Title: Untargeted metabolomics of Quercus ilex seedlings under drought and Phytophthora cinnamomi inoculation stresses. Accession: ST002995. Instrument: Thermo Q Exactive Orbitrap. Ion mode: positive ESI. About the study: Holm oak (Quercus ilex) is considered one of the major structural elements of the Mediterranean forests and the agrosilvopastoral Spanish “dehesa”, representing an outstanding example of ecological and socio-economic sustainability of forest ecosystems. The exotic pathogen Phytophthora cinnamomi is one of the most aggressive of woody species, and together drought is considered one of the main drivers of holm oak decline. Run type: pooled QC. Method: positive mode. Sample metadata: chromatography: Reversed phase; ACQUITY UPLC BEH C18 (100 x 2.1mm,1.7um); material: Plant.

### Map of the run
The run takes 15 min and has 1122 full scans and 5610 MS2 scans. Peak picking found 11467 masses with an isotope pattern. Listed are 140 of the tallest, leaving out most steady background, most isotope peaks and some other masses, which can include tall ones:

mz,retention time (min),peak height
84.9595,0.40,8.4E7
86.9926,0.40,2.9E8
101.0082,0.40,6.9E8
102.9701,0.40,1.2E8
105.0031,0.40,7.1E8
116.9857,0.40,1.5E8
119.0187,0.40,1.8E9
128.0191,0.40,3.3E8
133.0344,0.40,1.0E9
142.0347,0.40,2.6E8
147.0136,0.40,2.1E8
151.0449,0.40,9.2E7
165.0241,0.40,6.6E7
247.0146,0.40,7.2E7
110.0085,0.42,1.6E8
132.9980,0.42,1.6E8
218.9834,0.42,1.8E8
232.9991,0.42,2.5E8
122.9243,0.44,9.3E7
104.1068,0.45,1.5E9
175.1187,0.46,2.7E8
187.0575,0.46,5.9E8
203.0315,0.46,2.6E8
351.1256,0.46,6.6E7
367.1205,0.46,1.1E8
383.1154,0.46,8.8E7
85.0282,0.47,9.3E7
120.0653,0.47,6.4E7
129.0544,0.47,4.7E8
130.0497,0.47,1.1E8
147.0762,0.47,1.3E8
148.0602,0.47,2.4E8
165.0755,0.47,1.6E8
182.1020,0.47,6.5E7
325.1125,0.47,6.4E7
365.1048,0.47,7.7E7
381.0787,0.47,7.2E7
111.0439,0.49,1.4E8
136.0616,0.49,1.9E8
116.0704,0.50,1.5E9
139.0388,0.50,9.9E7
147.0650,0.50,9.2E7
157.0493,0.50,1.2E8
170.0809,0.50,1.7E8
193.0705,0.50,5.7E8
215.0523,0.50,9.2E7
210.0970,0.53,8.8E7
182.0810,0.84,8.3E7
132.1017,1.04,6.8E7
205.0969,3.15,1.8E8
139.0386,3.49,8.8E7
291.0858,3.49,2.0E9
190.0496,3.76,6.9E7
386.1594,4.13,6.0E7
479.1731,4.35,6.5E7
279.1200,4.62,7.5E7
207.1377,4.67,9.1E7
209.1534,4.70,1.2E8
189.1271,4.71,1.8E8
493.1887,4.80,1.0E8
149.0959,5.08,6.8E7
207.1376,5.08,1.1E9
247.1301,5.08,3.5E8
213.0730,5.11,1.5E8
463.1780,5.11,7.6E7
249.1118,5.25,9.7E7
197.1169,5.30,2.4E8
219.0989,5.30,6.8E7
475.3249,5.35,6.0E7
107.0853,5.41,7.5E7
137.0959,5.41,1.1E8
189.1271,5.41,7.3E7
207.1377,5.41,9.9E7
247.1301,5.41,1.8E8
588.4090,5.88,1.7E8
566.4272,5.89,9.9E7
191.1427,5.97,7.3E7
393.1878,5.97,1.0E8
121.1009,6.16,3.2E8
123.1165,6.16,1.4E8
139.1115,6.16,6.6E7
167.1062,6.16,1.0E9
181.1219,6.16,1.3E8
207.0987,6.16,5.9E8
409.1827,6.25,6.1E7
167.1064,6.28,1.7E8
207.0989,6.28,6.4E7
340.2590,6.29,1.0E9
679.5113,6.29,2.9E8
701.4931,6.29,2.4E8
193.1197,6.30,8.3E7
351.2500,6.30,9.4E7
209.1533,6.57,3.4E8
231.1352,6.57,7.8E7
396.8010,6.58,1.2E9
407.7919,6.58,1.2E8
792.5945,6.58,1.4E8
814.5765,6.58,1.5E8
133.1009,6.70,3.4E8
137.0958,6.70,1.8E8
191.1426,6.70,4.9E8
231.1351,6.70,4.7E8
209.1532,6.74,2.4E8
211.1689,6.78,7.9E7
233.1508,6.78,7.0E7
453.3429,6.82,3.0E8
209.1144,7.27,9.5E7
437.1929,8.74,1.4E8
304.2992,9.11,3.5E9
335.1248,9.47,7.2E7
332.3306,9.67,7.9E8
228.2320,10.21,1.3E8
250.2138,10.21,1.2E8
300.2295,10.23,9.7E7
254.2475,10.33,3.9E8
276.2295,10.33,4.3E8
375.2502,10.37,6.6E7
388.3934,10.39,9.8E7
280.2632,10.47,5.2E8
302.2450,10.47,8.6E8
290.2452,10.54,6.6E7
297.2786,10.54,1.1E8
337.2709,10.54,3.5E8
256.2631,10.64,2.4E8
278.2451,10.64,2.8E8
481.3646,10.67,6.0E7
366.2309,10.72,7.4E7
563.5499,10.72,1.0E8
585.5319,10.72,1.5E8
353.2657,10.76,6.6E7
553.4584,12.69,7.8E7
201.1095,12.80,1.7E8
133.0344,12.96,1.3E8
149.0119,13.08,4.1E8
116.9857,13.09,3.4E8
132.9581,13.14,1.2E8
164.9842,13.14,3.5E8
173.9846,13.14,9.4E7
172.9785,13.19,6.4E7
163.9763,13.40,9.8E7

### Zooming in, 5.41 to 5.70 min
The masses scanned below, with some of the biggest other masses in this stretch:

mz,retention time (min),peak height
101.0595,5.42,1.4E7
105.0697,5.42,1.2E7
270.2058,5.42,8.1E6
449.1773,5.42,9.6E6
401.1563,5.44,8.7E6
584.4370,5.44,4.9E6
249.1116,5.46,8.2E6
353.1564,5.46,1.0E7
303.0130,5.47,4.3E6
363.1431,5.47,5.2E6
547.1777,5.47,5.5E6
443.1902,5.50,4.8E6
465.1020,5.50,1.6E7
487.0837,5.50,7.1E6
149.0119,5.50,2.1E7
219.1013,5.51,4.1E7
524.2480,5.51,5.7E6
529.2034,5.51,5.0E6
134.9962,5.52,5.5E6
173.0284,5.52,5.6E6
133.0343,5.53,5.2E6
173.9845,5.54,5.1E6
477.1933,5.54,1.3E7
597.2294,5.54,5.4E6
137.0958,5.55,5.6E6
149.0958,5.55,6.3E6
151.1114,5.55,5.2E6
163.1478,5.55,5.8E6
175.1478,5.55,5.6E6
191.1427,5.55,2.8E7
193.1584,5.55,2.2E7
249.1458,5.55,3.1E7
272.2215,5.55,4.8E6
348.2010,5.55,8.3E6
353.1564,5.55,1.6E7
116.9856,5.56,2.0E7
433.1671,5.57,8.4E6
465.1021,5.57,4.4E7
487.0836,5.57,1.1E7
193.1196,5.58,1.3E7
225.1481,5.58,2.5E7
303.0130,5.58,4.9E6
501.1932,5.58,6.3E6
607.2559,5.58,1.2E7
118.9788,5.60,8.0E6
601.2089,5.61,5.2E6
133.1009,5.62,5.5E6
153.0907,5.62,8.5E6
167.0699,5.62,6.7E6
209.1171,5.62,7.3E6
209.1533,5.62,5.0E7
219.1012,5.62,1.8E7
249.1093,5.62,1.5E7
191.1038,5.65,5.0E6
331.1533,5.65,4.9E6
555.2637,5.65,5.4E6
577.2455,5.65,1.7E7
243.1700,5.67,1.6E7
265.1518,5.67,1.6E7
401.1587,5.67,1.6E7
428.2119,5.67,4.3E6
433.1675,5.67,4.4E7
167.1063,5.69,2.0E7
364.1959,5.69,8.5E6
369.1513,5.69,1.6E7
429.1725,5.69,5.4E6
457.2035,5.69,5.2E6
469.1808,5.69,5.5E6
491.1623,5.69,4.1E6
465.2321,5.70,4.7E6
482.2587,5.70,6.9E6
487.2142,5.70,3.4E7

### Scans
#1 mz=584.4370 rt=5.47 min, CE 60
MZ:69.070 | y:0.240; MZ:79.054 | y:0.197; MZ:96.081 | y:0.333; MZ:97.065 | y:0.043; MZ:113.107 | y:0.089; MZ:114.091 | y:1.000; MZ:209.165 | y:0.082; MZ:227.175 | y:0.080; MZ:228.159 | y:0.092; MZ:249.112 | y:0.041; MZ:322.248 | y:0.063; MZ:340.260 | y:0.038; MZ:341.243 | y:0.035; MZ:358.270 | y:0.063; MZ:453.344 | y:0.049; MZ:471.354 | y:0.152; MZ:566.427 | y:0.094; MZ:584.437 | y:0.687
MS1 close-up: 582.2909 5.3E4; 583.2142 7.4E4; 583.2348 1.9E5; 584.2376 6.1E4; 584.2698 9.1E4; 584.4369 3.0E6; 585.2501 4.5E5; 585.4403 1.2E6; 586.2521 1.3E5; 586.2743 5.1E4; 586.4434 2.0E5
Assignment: [M+H]+ of C30H57N5O6, probably NCCCCCC(=O)NCCCCCC(=O)NCCCCCC(=O)NCCCCCC(=O)NCCCCCC(=O)O. Class: Fatty Acyls.
Possible structures for C30H57N5O6 [M+H]+ (probability):
  NCCCCCC(=O)NCCCCCC(=O)NCCCCCC(=O)NCCCCCC(=O)NCCCCCC(=O)O, p=0.77
  something else, p=0.23

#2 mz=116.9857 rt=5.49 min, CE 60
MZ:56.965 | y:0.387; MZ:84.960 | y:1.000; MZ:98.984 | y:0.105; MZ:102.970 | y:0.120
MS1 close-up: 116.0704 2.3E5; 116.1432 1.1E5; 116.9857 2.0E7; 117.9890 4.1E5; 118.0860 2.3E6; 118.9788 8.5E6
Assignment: Likely inorganic or metal-containing ion.

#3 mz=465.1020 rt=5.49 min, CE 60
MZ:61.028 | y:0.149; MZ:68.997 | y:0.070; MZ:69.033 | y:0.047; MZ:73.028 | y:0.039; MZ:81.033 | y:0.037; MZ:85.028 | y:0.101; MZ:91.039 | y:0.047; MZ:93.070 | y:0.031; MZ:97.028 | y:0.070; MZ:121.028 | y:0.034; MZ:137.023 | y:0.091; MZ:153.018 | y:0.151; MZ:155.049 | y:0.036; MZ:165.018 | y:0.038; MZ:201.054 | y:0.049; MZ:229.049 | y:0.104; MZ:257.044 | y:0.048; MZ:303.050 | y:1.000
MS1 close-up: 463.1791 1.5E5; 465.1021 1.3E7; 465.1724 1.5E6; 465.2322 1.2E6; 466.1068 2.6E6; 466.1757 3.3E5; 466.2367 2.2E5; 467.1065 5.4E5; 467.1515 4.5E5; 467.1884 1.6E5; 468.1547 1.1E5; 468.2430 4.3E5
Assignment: C21H20O12, seen as [M+H]+. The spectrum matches Hyperoside, O=c1c(OC2OC(CO)C(O)C(O)C2O)c(-c2ccc(O)c(O)c2)oc2cc(O)cc(O)c12 (MSI level 2). Regioisomers cannot be ruled out by MS2. (Phenylpropanoids and polyketides > Flavonoids)

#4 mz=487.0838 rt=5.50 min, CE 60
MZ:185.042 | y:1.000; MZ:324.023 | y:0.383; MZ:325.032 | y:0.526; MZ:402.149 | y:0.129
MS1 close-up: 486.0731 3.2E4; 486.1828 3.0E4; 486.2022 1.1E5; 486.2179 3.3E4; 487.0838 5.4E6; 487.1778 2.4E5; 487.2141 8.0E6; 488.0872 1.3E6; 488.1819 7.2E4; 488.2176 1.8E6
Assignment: Elutes with scan 3, and together they fit one molecule, C21H20O12, as [M+H]+ there and [M+Na]+ here. [M+Na]+ of C21H20O12; a weak lead is Hyperoside, O=c1c(OC2OC(CO)C(O)C(O)C2O)c(-c2ccc(O)c(O)c2)oc2cc(O)cc(O)c12 or something close to it. Class: Flavonoids. The spectrum may be mixed.

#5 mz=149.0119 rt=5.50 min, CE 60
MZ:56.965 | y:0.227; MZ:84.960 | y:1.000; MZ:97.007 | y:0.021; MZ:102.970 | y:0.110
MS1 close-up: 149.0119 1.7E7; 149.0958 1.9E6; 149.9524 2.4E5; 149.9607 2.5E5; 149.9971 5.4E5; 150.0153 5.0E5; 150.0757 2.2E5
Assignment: Probably not a sample metabolite as such: calcium adduct ion, CaC3H9O4+.

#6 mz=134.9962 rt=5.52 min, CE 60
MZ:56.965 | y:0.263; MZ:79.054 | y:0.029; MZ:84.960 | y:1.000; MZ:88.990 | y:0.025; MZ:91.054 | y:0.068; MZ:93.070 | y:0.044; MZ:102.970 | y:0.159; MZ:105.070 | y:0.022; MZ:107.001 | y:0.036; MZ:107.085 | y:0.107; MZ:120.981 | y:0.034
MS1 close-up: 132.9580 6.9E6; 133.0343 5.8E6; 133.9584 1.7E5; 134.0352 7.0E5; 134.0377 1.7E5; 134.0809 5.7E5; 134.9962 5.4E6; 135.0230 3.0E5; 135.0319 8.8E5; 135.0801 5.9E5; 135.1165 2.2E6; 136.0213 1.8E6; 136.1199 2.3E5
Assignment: Probably not a sample metabolite as such: calcium adduct ion, CaC2H7O4+.

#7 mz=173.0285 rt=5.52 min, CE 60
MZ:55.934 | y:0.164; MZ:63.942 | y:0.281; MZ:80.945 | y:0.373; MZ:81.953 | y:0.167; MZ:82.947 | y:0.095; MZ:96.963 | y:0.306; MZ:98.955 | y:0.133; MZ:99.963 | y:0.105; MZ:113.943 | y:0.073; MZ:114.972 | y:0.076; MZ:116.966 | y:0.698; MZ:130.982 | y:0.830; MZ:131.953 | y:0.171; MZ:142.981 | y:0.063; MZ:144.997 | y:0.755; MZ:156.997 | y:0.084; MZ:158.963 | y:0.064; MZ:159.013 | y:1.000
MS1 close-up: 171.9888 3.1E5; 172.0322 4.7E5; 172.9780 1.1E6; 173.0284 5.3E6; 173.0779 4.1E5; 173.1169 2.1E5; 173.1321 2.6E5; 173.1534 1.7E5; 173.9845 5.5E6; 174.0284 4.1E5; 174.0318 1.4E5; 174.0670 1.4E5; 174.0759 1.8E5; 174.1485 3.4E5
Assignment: Likely inorganic or metal-containing ion.

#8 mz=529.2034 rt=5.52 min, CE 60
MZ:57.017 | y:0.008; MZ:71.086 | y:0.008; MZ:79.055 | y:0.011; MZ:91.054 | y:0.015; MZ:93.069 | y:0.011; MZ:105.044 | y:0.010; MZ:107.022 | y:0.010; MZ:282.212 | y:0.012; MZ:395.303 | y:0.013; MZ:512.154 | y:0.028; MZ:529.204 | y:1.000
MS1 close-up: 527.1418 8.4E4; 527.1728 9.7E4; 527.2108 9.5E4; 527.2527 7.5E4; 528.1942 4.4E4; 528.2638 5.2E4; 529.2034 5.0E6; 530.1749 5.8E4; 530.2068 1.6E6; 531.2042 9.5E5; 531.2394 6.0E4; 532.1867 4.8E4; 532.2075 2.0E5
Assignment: Best ion formula, uncertain: C26H34NaO10+. This scan alone may not settle the call.

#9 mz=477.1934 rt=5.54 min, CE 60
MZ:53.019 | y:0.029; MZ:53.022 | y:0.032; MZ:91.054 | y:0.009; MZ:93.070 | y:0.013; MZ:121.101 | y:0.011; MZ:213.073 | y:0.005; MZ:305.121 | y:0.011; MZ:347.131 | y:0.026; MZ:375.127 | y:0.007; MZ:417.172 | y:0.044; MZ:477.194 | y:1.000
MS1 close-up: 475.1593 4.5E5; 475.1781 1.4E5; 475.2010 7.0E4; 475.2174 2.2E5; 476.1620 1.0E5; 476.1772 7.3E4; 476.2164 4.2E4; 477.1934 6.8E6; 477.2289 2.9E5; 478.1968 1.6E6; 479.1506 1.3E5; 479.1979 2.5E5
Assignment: Best ion formula, uncertain: C19H34NaO12+.

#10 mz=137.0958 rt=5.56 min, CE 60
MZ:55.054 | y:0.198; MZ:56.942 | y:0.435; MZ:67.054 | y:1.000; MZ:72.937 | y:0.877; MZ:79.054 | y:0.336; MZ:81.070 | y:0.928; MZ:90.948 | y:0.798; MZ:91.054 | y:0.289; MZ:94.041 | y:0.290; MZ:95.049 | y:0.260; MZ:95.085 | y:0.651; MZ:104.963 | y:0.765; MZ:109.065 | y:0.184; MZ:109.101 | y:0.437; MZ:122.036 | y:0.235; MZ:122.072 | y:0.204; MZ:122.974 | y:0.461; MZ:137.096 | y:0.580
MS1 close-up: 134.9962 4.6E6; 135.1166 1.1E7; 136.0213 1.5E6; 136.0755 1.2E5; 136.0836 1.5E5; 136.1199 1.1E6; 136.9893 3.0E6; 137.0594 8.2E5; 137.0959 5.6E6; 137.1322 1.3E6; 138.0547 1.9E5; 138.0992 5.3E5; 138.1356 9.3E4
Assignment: Likely formula C9H12O ([M+H]+, ion C9H13O+).

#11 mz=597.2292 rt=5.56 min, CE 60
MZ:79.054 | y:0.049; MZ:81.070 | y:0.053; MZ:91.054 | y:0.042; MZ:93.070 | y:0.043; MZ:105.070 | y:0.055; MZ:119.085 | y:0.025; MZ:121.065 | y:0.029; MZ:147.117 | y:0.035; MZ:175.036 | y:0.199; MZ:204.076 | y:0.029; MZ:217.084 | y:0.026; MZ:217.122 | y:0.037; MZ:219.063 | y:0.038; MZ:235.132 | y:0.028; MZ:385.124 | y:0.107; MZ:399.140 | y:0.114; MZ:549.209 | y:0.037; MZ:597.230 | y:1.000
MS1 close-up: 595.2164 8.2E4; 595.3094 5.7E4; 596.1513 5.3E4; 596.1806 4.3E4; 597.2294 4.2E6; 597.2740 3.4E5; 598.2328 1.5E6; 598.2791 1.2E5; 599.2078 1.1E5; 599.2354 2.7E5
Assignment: Likely formula C30H38O11 ([M+Na]+, ion C30H38NaO11+). Class: Dibenzylbutane lignans. This scan alone may not settle the call.
Possible structures for C30H38O11 [M+Na]+ (probability):
  COc1cc(C(O)C(CO)Oc2ccc(C(O)C(CO)Oc3ccc(CCCO)cc3OC)cc2OC)ccc1O, p=0.30
  something else, p=0.70

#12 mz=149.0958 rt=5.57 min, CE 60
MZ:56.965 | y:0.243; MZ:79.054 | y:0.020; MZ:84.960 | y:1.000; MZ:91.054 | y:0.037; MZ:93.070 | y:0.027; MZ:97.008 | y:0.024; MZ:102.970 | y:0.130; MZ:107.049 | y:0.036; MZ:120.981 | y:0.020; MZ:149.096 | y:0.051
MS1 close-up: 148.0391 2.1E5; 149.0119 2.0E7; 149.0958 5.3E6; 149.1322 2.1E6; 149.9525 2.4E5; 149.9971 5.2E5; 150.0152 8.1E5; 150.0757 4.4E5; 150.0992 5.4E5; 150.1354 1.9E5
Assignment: Best ion formula, uncertain: C10H13O+. Some main peaks are unassigned, so the spectrum may be mixed. The spectrum may be mixed.

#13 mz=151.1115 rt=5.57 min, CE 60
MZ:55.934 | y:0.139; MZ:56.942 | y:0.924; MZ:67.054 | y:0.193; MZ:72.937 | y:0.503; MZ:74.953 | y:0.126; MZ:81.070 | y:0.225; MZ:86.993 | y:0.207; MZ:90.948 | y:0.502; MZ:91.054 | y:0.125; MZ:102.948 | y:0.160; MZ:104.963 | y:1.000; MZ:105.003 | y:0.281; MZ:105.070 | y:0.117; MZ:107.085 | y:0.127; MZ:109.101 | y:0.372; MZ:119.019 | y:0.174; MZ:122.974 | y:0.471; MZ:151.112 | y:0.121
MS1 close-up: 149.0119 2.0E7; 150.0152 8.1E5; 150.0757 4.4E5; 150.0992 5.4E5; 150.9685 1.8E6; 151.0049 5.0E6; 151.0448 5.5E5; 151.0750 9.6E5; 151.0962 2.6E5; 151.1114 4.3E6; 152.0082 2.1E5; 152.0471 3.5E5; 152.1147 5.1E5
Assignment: The ion is C10H15O+. Some main peaks are unassigned, so the spectrum may be mixed. The spectrum may be mixed.

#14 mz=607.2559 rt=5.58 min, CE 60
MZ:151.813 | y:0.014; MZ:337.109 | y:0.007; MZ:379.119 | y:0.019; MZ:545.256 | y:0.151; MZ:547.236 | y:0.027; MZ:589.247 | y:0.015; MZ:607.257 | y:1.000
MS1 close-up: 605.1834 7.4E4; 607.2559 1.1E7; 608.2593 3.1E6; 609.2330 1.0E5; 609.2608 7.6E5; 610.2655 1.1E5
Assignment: Best ion formula, uncertain: C25H44NaO15+.

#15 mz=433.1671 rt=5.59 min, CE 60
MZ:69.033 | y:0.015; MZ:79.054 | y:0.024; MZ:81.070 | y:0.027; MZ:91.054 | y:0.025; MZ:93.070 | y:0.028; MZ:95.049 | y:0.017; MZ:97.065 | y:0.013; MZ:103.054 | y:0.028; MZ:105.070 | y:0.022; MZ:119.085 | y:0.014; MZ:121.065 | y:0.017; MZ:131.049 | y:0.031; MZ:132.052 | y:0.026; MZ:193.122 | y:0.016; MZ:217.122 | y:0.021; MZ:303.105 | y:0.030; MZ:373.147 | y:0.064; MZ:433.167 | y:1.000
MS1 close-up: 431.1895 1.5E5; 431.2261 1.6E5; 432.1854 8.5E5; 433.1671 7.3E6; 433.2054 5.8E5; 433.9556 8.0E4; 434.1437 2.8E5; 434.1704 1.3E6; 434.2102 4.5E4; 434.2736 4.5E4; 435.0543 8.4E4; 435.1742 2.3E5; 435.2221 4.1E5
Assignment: Best ion formula, uncertain: C17H30NaO11+.

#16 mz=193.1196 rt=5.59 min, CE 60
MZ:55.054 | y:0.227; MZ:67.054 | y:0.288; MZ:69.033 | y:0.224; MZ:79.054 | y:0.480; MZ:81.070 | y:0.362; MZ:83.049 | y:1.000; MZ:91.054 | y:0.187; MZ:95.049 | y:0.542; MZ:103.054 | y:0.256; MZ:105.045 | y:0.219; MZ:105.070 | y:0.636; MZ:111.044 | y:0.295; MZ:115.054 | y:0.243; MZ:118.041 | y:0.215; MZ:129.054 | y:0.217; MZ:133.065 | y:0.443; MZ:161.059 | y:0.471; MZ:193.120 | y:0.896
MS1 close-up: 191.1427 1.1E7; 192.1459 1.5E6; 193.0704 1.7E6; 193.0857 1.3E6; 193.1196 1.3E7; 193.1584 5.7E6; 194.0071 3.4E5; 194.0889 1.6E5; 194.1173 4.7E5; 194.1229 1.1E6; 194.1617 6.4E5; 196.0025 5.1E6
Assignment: Likely formula C10H18O2 ([M+Na]+, ion C10H18NaO2+).
Possible structures for C10H18O2 [M+Na]+ (probability):
  Sobrerol, CC1=CCC(C(C)(C)O)CC1O, p=0.23
  2-exo-hydroxy-1,8-cineole, CC1(C)OC2(C)CCC1CC2O, p=0.07
  1,7,7-trimethylbicyclo[2.2.1]heptane-2,3-diol, CC1(C)C2CCC1(C)C(O)C2O, p=0.04
  2-[(1S)-4-(hydroxymethyl)cyclohex-3-en-1-yl]propan-2-ol, CC(C)(O)C1CC=C(CO)CC1, p=0.03
  CC1(C)C2CC(O)C(C)(O)C1C2, p=0.03
  something else, p=0.60

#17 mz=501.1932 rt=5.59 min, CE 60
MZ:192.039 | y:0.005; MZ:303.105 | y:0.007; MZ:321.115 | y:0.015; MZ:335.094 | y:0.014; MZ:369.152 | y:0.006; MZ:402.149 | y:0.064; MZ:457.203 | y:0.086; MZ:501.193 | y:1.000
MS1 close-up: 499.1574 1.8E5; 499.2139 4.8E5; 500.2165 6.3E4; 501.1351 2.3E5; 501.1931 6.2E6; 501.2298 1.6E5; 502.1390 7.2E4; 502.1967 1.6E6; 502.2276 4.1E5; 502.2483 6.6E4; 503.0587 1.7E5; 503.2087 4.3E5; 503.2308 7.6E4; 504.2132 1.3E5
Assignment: Best ion formula, uncertain: C21H34NaO12+. Another ion of the same compound would help confirm this.

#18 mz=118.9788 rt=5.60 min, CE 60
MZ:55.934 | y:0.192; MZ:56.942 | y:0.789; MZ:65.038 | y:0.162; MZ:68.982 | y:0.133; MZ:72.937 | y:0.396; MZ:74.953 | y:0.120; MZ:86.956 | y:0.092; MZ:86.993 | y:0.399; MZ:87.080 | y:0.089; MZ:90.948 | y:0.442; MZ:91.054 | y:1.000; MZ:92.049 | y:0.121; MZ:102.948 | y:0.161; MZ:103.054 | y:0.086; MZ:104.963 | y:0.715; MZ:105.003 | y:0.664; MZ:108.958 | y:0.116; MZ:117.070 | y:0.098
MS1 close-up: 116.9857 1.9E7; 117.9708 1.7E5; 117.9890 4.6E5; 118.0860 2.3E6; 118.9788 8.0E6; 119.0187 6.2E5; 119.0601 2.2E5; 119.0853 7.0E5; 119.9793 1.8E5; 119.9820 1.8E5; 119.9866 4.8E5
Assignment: Probably not a sample metabolite as such: iron adduct ion, FeC2H7O2+.

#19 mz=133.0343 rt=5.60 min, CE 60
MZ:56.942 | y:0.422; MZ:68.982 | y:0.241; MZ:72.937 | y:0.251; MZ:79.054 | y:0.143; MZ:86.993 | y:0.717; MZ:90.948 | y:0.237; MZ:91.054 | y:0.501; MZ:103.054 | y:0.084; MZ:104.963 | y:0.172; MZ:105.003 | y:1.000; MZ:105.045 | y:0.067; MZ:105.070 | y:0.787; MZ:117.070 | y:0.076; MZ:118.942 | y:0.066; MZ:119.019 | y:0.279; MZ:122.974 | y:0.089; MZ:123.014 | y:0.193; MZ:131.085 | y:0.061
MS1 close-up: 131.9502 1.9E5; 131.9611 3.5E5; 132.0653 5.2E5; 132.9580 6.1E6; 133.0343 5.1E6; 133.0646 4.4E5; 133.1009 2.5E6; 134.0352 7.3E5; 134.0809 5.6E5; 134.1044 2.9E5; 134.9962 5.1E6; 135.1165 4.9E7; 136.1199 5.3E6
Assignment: Probably not a sample metabolite as such: magnesium adduct ion, MgC3H9O4+. The spectrum may be mixed.

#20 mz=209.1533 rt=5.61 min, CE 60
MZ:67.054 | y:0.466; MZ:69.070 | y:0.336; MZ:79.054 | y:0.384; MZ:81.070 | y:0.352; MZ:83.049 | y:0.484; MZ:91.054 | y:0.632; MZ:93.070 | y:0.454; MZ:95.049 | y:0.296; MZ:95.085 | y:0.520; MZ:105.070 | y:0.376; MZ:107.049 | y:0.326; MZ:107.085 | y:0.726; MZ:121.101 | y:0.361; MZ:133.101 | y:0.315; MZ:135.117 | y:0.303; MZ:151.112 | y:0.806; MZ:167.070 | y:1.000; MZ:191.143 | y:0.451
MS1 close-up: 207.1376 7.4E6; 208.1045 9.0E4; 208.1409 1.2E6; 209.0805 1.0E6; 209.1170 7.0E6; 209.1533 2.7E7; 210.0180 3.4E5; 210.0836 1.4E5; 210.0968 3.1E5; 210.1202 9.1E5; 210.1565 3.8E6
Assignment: Likely formula C13H20O2 ([M+H]+, ion C13H21O2+).
Possible structures for C13H20O2 [M+H]+ (probability):
  CC(=O)C=CC12OC1(C)CCCC2(C)C, p=0.41
  3,3,5-trimethyl-4-[(E)-3-oxobut-1-enyl]cyclohexan-1-one, CC(=O)C=CC1C(C)CC(=O)CC1(C)C, p=0.07
  something else, p=0.52

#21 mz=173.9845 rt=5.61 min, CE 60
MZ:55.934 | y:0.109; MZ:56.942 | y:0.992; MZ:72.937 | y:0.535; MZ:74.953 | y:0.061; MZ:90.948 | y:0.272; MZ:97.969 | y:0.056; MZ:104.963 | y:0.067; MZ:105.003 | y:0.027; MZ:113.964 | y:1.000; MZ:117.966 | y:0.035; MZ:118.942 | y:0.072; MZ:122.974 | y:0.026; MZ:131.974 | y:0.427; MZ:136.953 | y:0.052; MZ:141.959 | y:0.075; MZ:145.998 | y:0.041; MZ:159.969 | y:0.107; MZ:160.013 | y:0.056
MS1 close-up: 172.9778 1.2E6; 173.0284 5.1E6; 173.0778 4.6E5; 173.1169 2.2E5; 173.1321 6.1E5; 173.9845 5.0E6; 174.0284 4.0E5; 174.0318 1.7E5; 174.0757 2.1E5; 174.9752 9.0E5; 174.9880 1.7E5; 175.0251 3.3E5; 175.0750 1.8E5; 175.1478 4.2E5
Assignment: Likely inorganic or metal-containing ion.

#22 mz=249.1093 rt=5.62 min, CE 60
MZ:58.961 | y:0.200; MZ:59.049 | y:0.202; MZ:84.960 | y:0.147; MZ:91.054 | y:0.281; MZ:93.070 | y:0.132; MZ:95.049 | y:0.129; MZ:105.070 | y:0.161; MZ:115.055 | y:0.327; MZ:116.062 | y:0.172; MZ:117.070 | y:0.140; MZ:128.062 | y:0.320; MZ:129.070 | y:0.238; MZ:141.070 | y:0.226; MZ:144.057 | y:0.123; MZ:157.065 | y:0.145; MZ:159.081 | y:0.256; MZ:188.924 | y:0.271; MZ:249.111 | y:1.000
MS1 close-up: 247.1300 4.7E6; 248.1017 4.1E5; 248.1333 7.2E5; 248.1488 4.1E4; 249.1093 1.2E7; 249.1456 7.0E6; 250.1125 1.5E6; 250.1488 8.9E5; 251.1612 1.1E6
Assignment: Fragments with one fitting formula: 105.070 C8H9+, 95.049 C6H7O+, 93.070 C7H9+, 91.054 C7H7+, 59.049 C3H7O+.

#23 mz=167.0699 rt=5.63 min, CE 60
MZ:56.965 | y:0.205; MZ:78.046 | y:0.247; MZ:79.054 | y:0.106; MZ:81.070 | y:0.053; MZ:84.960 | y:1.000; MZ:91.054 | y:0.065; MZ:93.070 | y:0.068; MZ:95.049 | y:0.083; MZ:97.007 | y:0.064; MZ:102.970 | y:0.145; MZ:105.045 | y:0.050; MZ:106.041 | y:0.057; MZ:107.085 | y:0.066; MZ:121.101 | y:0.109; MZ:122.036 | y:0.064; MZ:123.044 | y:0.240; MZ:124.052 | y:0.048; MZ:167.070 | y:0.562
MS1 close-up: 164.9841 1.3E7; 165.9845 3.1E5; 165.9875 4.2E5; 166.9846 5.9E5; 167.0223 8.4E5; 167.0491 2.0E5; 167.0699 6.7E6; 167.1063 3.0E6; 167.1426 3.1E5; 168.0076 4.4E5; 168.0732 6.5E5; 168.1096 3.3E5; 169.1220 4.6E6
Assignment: The ion is C9H11O3+. Some main peaks are unassigned, so the spectrum may be mixed.

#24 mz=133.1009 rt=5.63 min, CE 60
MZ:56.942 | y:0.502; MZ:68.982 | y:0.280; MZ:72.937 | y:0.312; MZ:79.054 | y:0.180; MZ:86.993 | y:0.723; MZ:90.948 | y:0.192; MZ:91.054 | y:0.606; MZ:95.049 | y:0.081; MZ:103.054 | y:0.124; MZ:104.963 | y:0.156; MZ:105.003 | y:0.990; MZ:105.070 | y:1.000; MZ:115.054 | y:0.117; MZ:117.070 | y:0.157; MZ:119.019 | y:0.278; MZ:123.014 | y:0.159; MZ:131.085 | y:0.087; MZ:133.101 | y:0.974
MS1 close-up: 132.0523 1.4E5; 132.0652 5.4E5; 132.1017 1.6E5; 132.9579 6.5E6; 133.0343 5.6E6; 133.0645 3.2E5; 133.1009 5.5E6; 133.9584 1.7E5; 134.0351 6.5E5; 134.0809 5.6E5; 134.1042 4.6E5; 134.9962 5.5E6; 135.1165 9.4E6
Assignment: The ion is C10H13+. Another ion of the same compound would help confirm this. Some main peaks are unassigned, so the spectrum may be mixed. The spectrum may be mixed.

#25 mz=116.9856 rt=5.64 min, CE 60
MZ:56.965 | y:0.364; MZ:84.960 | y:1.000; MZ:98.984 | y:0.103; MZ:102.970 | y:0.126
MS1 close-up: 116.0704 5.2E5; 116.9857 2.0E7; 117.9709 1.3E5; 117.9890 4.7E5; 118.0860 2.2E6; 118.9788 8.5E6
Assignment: Likely inorganic or metal-containing ion.

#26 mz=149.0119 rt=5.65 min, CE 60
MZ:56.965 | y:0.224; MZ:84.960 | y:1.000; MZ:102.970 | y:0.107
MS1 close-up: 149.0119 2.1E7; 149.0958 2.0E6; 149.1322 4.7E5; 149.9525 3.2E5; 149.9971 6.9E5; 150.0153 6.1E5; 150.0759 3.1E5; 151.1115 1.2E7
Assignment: Probably not a sample metabolite as such: calcium adduct ion, CaC3H9O4+.

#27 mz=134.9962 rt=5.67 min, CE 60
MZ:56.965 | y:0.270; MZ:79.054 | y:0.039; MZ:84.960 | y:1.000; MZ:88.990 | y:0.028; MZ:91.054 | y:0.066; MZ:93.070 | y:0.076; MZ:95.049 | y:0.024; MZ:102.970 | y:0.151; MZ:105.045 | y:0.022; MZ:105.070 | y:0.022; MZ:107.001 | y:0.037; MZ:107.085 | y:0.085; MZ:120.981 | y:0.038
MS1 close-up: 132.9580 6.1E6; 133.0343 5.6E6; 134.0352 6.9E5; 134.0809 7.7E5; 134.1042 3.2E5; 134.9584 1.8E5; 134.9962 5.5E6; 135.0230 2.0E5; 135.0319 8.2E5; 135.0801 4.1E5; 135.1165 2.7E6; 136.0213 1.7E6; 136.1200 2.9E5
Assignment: Probably not a sample metabolite as such: calcium adduct ion, CaC2H7O4+.

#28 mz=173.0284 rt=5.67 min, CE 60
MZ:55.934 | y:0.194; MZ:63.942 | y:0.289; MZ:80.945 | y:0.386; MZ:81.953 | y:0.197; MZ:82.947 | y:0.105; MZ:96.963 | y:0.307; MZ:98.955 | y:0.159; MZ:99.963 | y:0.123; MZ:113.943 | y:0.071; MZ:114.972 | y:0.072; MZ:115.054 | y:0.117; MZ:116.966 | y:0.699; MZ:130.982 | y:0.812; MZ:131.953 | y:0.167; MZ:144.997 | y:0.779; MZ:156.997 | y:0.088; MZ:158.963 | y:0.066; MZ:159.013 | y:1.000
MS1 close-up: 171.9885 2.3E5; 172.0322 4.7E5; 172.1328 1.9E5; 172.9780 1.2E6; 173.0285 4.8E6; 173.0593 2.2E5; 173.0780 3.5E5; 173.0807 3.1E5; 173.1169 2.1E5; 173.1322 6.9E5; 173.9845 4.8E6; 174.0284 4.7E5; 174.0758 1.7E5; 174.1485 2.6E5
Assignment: Likely inorganic or metal-containing ion.

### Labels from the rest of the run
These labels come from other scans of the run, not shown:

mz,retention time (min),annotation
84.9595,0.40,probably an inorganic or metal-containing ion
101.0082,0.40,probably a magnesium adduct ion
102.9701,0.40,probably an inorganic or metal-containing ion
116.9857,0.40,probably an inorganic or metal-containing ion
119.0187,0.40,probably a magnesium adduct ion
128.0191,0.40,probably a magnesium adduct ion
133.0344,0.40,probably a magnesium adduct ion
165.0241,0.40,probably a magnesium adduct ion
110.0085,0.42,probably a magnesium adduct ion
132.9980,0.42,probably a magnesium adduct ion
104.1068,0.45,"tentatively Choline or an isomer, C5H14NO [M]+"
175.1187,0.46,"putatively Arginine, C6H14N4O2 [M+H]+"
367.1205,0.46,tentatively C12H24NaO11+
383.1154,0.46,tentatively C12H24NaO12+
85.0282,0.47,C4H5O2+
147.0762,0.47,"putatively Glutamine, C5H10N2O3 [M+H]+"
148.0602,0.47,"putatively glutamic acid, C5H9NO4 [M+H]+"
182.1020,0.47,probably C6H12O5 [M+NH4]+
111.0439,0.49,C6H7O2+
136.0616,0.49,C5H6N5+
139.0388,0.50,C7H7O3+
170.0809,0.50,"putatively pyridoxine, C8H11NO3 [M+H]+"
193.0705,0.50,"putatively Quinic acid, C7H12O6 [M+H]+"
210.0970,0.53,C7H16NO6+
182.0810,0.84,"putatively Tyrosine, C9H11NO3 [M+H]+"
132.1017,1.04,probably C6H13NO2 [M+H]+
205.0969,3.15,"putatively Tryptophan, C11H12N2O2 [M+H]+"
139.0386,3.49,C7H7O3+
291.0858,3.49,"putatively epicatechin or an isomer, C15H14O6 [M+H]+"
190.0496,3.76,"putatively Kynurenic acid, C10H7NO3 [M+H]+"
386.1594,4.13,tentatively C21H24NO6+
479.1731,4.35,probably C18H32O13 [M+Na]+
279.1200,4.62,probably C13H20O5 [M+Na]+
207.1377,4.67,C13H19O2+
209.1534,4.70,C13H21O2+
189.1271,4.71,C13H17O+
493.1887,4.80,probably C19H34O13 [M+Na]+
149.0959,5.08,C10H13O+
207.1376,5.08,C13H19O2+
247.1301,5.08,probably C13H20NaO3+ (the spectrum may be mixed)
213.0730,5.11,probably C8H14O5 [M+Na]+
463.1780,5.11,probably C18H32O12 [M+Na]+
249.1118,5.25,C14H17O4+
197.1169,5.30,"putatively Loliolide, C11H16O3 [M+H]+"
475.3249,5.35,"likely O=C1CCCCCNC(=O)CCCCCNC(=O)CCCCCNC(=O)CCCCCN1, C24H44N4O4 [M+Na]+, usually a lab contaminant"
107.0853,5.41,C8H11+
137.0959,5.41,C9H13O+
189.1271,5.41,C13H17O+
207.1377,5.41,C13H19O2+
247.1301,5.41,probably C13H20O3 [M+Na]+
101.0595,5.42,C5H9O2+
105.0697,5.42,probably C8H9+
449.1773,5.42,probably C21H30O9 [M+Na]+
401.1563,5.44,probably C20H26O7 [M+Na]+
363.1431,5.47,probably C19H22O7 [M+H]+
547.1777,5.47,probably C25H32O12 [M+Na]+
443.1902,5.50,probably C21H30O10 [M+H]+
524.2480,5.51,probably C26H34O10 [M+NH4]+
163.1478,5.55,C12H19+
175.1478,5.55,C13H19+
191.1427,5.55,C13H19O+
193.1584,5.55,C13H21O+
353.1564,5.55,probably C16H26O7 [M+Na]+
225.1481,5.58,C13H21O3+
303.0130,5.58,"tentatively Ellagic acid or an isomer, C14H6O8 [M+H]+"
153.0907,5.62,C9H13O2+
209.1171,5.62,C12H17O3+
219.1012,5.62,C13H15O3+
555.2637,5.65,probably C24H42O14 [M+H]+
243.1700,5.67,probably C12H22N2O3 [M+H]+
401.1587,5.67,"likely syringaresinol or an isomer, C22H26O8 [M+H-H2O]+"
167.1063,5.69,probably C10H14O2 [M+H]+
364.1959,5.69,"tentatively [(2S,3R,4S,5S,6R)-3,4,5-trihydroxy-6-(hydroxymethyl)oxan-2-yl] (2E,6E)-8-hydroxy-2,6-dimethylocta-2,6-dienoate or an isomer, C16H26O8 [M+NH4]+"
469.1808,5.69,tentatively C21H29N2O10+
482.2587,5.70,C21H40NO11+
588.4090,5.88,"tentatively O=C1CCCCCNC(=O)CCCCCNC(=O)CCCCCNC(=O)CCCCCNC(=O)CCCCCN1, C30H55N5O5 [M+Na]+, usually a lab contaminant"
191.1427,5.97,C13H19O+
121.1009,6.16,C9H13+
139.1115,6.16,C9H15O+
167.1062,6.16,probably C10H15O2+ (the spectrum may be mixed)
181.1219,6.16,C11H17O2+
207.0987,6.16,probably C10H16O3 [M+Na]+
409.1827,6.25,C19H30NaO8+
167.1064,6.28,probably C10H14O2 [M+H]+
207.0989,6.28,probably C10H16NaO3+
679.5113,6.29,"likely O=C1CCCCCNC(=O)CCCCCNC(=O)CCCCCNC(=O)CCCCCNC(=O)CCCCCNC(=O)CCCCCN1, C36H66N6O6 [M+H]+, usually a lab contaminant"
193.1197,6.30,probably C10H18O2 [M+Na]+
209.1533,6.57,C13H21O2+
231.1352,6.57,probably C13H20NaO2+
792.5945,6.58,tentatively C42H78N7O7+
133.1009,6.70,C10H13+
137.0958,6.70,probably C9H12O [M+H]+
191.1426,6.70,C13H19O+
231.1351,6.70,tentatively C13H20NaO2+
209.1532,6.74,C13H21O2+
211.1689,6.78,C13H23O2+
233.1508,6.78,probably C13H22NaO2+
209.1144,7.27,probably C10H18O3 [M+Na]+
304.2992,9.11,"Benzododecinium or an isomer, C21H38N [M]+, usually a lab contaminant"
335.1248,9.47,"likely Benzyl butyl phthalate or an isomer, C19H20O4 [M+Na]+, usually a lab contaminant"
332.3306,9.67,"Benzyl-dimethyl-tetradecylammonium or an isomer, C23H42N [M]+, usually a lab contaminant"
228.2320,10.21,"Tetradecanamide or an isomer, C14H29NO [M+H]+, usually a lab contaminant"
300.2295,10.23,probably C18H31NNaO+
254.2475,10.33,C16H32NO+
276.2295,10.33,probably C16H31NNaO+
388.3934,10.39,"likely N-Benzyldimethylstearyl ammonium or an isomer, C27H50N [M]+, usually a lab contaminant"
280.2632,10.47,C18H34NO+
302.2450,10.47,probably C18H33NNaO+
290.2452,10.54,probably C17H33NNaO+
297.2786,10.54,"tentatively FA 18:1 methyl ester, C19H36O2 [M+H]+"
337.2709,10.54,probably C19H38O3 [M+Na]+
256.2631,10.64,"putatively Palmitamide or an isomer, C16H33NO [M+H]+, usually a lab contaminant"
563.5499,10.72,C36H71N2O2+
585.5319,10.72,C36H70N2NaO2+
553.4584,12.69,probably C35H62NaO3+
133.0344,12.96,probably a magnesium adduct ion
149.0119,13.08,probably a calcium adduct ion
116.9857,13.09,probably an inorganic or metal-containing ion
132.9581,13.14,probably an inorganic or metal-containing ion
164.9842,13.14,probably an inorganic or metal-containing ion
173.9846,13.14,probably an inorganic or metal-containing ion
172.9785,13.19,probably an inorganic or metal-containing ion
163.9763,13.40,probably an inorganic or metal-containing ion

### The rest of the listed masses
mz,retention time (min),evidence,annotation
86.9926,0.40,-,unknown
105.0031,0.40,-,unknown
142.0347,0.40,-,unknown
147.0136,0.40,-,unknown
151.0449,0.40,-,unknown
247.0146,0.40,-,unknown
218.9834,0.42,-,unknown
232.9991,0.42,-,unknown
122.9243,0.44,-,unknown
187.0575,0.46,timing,probably [M+Na]+ of the molecule that gives 182.1020 (C6H12O5)
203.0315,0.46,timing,probably [M+K]+ of the molecule that gives 182.1020 (C6H12O5)
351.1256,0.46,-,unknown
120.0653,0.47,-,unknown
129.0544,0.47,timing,probably [M+H-2H2O]+ of the molecule that gives 182.1020 (C6H12O5)
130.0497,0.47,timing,probably [M+H-H2O]+ of the molecule that gives 148.0602 (putatively glutamic acid)
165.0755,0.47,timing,probably [M+H]+ of the molecule that gives 182.1020 (C6H12O5)
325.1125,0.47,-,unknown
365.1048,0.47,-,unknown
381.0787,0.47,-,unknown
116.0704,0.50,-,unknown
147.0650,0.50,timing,probably [M+H-H2O]+ of the molecule that gives 182.1020 (C6H12O5)
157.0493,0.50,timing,probably [M+H-2H2O]+ of the molecule that gives 193.0705 (putatively Quinic acid)
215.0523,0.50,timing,probably [M+Na]+ of the molecule that gives 193.0705 (putatively Quinic acid)
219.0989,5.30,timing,probably [M+Na]+ of the molecule that gives 197.1169 (putatively Loliolide)
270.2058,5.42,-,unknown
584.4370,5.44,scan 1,"likely NCCCCCC(=O)NCCCCCC(=O)NCCCCCC(=O)NCCCCCC(=O)NCCCCCC(=O)O, C30H57N5O6 [M+H]+, usually a lab contaminant"
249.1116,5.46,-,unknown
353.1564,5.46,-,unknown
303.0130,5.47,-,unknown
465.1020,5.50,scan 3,"putatively Hyperoside or an isomer, C21H20O12 [M+H]+"
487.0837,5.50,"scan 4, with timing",probably [M+Na]+ of the molecule that gives 465.1020 (putatively Hyperoside or an isomer)
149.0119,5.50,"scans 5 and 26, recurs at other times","probably a calcium adduct ion (perhaps background, or a peak's tail)"
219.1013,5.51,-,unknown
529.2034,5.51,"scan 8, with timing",probably [M+Na]+ of the molecule that gives 524.2480 (C26H34O10)
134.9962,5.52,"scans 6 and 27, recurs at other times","probably a calcium adduct ion (perhaps background, or a peak's tail)"
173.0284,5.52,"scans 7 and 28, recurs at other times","probably an inorganic or metal-containing ion (perhaps background, or a peak's tail)"
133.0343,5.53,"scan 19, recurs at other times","probably a magnesium adduct ion (perhaps background, or a peak's tail)"
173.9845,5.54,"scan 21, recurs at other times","probably an inorganic or metal-containing ion (perhaps background, or a peak's tail)"
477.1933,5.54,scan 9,tentatively C19H34NaO12+
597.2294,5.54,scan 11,probably C30H38O11 [M+Na]+
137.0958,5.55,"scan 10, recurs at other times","probably C9H12O [M+H]+ (perhaps background, or a peak's tail)"
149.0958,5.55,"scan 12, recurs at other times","tentatively C10H13O+ (the spectrum may be mixed) (perhaps background, or a peak's tail)"
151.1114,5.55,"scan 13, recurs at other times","probably C10H15O+ (the spectrum may be mixed) (perhaps background, or a peak's tail)"
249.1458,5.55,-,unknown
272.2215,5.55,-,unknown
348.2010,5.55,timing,probably [M+NH4]+ of the molecule that gives 353.1564 (C16H26O7)
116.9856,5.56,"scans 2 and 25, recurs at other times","probably an inorganic or metal-containing ion (perhaps background, or a peak's tail)"
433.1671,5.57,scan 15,tentatively C17H30NaO11+
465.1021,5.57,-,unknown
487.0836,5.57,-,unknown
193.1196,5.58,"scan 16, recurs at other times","probably C10H18O2 [M+Na]+ (perhaps background, or a peak's tail)"
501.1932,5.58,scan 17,tentatively C21H34NaO12+
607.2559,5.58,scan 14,tentatively C25H44NaO15+
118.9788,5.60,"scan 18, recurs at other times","probably an iron adduct ion (perhaps background, or a peak's tail)"
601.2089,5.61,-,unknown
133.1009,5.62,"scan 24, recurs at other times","probably C10H13+ (the spectrum may be mixed) (perhaps background, or a peak's tail)"
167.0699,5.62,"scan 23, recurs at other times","probably C9H11O3+ (the spectrum may be mixed) (perhaps background, or a peak's tail)"
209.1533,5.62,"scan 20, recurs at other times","probably C13H20O2 [M+H]+ (perhaps background, or a peak's tail)"
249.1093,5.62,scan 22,unknown
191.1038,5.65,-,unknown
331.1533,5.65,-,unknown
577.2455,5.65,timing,probably [M+Na]+ of the molecule that gives 555.2637 (C24H42O14)
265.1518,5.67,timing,probably [M+Na]+ of the molecule that gives 243.1700 (C12H22N2O3)
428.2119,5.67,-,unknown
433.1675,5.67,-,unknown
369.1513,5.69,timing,probably [M+Na]+ of the molecule that gives 364.1959 (C16H26O8)
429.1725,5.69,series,"likely an ethoxylated polymer, in a series 44.026 Da apart in neutral mass"
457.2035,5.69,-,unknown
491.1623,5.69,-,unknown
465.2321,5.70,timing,probably [M+H]+ of the molecule that gives 482.2587 (C21H36O11)
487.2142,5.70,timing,probably [M+Na]+ of the molecule that gives 482.2587 (C21H36O11)
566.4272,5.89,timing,"probably [M+H]+ of the molecule that gives 588.4090 (C30H55N5O5), usually a lab contaminant"
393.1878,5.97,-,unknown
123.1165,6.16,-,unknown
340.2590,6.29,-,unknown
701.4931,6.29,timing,"probably [M+Na]+ of the molecule that gives 679.5113 (C36H66N6O6), usually a lab contaminant"
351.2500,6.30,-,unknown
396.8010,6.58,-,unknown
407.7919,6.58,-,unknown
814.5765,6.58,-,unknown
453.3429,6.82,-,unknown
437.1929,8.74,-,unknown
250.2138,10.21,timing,"probably [M+Na]+ of the molecule that gives 228.2320 (Tetradecanamide or an isomer), usually a lab contaminant"
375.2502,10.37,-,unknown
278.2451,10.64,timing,"probably [M+Na]+ of the molecule that gives 256.2631 (putatively Palmitamide or an isomer), usually a lab contaminant"
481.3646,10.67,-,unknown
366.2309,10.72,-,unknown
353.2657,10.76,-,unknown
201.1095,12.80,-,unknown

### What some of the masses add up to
- At 0.47 min, 2 masses probably come from one molecule, putatively glutamic acid (C5H9NO4): 148.0602 [M+H]+ and 130.0497 [M+H-H2O]+.
- At 0.47 min, 6 masses probably come from one molecule, C6H12O5: 182.1020 [M+NH4]+, 165.0755 [M+H]+, 187.0575 [M+Na]+, 203.0315 [M+K]+, 147.0650 [M+H-H2O]+ and 129.0544 [M+H-2H2O]+.
- At 0.50 min, 3 masses probably come from one molecule, putatively Quinic acid (C7H12O6): 193.0705 [M+H]+, 215.0523 [M+Na]+ and 157.0493 [M+H-2H2O]+.
- At 5.30 min, 2 masses probably come from one molecule, putatively Loliolide (C11H16O3): 197.1169 [M+H]+ and 219.0989 [M+Na]+.
- At 5.50 min, 2 masses probably come from one molecule, putatively Hyperoside or an isomer (C21H20O12): 465.1020 [M+H]+ and 487.0837 [M+Na]+.
- At 5.51 min, 2 masses probably come from one molecule, C26H34O10: 524.2480 [M+NH4]+ and 529.2034 [M+Na]+.
- At 5.55 min, 2 masses probably come from one molecule, C16H26O7: 353.1564 [M+Na]+ and 348.2010 [M+NH4]+.
- At 5.65 min, 2 masses probably come from one molecule, C24H42O14: 555.2637 [M+H]+ and 577.2455 [M+Na]+.
- At 5.67 min, 2 masses probably come from one molecule, C12H22N2O3: 243.1700 [M+H]+ and 265.1518 [M+Na]+.
- At 5.69 min, 2 masses probably come from one molecule, tentatively [(2S,3R,4S,5S,6R)-3,4,5-trihydroxy-6-(hydroxymethyl)oxan-2-yl] (2E,6E)-8-hydroxy-2,6-dimethylocta-2,6-dienoate or an isomer (C16H26O8): 364.1959 [M+NH4]+ and 369.1513 [M+Na]+.
- At 5.70 min, 3 masses probably come from one molecule, C21H36O11: 482.2587 [M+NH4]+, 465.2321 [M+H]+ and 487.2142 [M+Na]+.
- At 5.88 min, 2 masses probably come from one molecule, tentatively O=C1CCCCCNC(=O)CCCCCNC(=O)CCCCCNC(=O)CCCCCNC(=O)CCCCCN1 (C30H55N5O5), usually a lab contaminant: 588.4090 [M+Na]+ and 566.4272 [M+H]+.
- At 6.29 min, 2 masses probably come from one molecule, likely O=C1CCCCCNC(=O)CCCCCNC(=O)CCCCCNC(=O)CCCCCNC(=O)CCCCCNC(=O)CCCCCN1 (C36H66N6O6), usually a lab contaminant: 679.5113 [M+H]+ and 701.4931 [M+Na]+.
- At 10.21 min, 2 masses probably come from one molecule, Tetradecanamide or an isomer (C14H29NO), usually a lab contaminant: 228.2320 [M+H]+ and 250.2138 [M+Na]+.
- At 10.64 min, 2 masses probably come from one molecule, putatively Palmitamide or an isomer (C16H33NO), usually a lab contaminant: 256.2631 [M+H]+ and 278.2451 [M+Na]+.